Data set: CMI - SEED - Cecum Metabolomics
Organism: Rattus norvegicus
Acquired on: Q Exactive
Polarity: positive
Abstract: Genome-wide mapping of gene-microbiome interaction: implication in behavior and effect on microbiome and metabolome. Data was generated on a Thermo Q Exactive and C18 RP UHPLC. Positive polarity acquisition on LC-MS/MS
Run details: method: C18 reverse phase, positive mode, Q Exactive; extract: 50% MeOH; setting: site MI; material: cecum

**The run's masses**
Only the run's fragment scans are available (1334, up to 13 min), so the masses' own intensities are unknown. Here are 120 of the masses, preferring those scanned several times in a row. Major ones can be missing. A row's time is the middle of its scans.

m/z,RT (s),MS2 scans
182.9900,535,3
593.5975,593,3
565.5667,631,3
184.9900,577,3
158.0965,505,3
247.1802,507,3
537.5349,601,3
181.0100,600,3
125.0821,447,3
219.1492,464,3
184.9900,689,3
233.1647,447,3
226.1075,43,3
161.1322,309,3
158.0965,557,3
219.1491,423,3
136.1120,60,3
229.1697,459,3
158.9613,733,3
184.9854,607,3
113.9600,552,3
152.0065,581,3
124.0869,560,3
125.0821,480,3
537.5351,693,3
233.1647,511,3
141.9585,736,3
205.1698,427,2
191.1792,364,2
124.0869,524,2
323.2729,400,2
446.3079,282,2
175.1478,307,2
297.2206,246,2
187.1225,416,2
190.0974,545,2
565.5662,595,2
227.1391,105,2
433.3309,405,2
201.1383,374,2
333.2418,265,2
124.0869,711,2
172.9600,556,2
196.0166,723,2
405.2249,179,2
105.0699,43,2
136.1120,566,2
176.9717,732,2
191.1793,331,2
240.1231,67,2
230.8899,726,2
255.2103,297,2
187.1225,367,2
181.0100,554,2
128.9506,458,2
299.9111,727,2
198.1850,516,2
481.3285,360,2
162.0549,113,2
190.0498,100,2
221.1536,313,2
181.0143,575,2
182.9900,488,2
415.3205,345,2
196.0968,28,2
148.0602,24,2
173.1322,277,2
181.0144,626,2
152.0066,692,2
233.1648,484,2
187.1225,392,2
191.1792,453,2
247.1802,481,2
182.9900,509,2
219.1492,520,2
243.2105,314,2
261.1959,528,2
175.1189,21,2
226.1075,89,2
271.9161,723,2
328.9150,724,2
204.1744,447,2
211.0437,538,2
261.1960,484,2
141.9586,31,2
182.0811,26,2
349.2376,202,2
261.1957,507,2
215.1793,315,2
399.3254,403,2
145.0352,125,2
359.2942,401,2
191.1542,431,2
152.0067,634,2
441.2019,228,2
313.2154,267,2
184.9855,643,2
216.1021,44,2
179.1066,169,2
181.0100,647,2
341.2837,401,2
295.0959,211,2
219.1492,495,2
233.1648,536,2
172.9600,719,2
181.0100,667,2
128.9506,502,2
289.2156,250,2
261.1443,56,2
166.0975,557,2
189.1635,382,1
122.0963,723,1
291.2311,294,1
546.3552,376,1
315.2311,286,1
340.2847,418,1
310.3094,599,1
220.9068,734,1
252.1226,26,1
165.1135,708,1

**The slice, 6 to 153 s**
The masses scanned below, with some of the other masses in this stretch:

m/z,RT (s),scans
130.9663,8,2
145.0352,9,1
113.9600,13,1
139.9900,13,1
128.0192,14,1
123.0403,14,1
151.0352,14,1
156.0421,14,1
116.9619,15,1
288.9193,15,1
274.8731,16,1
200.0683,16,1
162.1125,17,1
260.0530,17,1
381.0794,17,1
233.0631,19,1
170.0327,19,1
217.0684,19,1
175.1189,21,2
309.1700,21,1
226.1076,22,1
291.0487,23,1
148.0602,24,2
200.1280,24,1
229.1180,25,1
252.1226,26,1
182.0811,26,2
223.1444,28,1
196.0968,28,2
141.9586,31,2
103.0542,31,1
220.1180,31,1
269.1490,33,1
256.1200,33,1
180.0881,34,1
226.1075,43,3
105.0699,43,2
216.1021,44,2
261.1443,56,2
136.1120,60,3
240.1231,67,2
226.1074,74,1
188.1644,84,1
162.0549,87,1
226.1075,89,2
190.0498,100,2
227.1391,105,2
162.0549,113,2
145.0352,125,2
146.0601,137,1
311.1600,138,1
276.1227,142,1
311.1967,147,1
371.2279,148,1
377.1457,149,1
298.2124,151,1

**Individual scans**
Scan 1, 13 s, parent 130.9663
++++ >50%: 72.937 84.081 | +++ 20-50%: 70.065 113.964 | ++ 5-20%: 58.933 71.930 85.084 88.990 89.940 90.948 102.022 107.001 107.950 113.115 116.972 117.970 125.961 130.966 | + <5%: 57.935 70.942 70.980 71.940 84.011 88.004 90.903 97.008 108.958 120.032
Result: Likely iron adduct ion: FeC2H5NO2+. Confidence 0.97.

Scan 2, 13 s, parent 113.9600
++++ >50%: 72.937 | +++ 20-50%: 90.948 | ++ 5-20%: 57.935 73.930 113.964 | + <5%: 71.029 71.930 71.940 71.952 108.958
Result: Likely inorganic or metal-containing ion. Confidence 0.80.

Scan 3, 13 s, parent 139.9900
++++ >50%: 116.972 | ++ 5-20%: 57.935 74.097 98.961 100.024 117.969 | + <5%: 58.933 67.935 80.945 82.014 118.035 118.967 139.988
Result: Likely inorganic or metal-containing ion. Confidence 0.80.

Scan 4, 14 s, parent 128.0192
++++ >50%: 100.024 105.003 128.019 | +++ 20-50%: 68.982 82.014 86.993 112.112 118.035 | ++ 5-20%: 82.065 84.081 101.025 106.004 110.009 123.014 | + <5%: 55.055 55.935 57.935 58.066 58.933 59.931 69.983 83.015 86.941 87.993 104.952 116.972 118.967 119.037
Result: Likely magnesium adduct ion: MgC3H6NO3+. Confidence 0.73.

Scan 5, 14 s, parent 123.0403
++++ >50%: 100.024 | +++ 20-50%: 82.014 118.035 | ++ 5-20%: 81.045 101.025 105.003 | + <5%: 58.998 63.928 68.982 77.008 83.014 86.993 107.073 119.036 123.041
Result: Likely magnesium adduct ion: MgC4H7N2O+. Confidence 0.89.

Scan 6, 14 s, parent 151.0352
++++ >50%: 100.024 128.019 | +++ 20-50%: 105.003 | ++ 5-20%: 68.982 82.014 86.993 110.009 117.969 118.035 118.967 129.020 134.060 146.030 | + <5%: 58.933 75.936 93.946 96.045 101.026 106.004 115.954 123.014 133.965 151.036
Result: Likely magnesium adduct ion: MgC5H7N2O2+. Confidence 0.79.

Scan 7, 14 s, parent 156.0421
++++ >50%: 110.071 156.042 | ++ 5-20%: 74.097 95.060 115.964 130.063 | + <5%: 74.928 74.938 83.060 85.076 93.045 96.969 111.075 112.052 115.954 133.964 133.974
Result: Likely inorganic or metal-containing ion. This scan alone may not settle the call. Confidence 0.78.

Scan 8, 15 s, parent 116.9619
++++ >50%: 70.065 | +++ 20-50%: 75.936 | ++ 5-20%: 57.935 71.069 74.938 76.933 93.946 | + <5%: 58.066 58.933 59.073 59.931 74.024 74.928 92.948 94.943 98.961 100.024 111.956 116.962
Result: Likely inorganic or metal-containing ion. This scan alone may not settle the call. Confidence 0.78.

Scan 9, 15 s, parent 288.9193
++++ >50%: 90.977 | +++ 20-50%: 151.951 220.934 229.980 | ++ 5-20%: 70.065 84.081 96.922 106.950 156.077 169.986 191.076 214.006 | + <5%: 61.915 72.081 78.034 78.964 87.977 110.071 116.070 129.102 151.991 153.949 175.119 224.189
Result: Likely inorganic or metal-containing ion. Confidence 0.80.

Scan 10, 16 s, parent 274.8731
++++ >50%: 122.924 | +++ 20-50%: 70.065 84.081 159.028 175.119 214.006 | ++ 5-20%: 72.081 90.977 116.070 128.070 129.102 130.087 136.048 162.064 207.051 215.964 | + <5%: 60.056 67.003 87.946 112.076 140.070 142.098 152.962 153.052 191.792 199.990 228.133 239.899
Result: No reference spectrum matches. Formula: undetermined. By mass alone: 72.081 C4H10N+, 70.065 C4H8N+.

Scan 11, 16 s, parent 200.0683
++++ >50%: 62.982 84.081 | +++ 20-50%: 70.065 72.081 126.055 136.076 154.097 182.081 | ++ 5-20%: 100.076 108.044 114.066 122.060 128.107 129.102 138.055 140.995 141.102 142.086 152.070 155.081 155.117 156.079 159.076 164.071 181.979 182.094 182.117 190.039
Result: Composition C7H15KNO3+; not identified further. This ion alone may not settle the call.

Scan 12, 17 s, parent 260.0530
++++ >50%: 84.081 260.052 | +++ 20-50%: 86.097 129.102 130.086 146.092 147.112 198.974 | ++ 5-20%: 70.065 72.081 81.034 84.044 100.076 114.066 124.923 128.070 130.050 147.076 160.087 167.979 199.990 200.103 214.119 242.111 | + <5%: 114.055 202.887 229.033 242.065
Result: Ion formula probably C11H11NNaO5+. This ion alone may not settle the call.

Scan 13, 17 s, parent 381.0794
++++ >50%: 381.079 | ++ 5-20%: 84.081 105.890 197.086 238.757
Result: Likely inorganic or metal-containing ion. This scan alone may not settle the call. Confidence 0.78.

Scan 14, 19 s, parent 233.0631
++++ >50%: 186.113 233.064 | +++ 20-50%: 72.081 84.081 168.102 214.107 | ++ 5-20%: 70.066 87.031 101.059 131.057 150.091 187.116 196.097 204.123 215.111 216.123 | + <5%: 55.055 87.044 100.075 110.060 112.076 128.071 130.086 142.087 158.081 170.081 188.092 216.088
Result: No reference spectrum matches. Formula: undetermined. By mass alone: 128.071 C6H10NO2+, 110.060 C6H8NO+, 101.059 C5H9O2+, 87.044 C4H7O2+, 70.066 C4H8N+, 55.055 C4H7+.

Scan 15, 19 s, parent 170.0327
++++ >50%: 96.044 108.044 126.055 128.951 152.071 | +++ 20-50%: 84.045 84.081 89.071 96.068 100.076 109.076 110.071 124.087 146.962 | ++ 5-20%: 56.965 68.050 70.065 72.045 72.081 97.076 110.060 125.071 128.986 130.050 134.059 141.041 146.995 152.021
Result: Likely inorganic or metal-containing ion. This scan alone may not settle the call. Confidence 0.78.

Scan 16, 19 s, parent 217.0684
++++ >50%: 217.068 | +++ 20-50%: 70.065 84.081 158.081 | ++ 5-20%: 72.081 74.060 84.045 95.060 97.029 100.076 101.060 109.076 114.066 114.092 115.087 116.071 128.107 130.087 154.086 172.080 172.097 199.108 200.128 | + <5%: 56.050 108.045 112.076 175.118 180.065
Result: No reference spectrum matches. Formula: undetermined. By mass alone: 114.066 C4H8N3O+, 112.076 C6H10NO+, 109.076 C6H9N2+, 108.045 C6H6NO+, 101.060 C5H9O2+, 95.060 C5H7N2+, 84.045 C4H6NO+, 74.060 C3H8NO+, 70.065 C4H8N+, 56.050 C3H6N+.

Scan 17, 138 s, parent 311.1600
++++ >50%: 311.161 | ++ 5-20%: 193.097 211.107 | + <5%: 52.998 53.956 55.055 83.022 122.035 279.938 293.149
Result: Ion formula probably C15H23N2O5+. Confidence 0.54.
Annotated peaks: 55.055: C4H7+ | 122.035: C7H6O2+• | 193.097: C10H13N2O2+ | 211.107: C10H15N2O3+ | 293.149: C15H21N2O4+ (loss of H2O) | 311.161: C15H23N2O5+ (precursor)

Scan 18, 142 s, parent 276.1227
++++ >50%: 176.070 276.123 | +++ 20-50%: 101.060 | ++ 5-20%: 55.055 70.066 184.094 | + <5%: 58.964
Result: Composition C15H18NO4+; not identified further. Confidence 0.99.
Annotated peaks: 55.055: C4H7+ | 70.066: C4H8N+ | 101.060: C5H9O2+ | 176.070: C10H10NO2+ | 276.123: C15H18NO4+ (precursor)

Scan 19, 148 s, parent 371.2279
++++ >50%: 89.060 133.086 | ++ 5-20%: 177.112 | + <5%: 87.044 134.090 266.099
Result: Best structure, with high confidence: Octaethylene glycol, OCCOCCOCCOCCOCCOCCOCCOCCO (C16H34O9, [M+H]+). Confidence 0.92.
Chance of each structure for C16H34O9 [M+H]+: Octaethylene glycol, OCCOCCOCCOCCOCCOCCOCCOCCO: 0.92 | other: 0.08
Annotated peaks: 87.044: C4H7O2+ | 89.060: C4H9O2+ (piece *CCOCCO) | 133.086: C6H13O3+ (piece *CCOCCOCCO) | 177.112: C8H17O4+ (piece *CCOCCOCCOCCO)

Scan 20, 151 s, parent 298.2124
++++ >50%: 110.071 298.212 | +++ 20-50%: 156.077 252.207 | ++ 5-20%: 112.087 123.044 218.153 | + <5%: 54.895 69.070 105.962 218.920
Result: Ion C15H28N3O3+, likely [M+H]+ of C15H27N3O3; structure open. Confidence 0.74. Likely class: Carboxylic acids and derivatives.
Annotated peaks: 69.070: C5H9+ | 110.071: C5H8N3+ | 112.087: C5H10N3+ | 123.044: C7H7O2+ | 156.077: C6H10N3O2+ | 218.153: C14H20NO+ | 252.207: C14H26N3O+ (loss of CH2O2) | 298.212: C15H28N3O3+ (precursor)

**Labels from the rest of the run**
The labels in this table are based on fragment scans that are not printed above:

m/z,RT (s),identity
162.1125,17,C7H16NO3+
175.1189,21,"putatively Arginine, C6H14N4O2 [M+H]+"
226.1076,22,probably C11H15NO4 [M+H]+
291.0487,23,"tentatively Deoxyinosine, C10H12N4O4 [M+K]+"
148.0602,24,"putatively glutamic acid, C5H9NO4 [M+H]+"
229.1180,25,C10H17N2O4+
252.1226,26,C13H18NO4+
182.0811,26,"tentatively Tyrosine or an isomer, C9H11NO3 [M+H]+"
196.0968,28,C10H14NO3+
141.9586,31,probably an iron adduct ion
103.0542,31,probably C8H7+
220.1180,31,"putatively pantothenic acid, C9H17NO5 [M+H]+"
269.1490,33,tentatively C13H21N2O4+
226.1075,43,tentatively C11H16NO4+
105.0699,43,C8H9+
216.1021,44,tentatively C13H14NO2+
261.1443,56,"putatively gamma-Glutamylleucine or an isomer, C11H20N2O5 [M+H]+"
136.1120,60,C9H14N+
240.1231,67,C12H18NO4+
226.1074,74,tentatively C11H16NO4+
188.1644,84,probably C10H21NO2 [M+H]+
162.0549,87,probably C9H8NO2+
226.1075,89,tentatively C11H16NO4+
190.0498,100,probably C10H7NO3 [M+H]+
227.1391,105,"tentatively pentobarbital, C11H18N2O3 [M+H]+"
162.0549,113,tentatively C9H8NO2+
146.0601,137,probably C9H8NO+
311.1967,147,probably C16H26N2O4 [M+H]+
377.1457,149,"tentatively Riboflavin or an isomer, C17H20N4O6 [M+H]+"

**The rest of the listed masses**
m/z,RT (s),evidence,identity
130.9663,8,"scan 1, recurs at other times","probably an iron adduct ion (perhaps background, or a peak's tail)"
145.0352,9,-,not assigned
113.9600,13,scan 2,probably an inorganic or metal-containing ion
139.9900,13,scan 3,probably an inorganic or metal-containing ion
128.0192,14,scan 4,probably a magnesium adduct ion
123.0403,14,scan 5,probably a magnesium adduct ion
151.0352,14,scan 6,probably a magnesium adduct ion
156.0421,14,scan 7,probably an inorganic or metal-containing ion
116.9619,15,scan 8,probably an inorganic or metal-containing ion
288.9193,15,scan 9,probably an inorganic or metal-containing ion
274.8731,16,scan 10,not assigned
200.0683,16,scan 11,probably C7H15KNO3+
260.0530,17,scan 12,tentatively C11H11NNaO5+
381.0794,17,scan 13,probably an inorganic or metal-containing ion
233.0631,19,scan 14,not assigned
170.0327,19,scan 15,probably an inorganic or metal-containing ion
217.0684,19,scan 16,not assigned
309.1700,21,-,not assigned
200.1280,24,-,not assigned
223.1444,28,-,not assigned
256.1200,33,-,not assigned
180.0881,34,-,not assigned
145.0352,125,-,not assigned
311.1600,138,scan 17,tentatively C15H23N2O5+
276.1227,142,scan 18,C15H18NO4+
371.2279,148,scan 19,"Octaethylene glycol, C16H34O9 [M+H]+, usually a lab contaminant"
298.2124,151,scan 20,probably C15H27N3O3 [M+H]+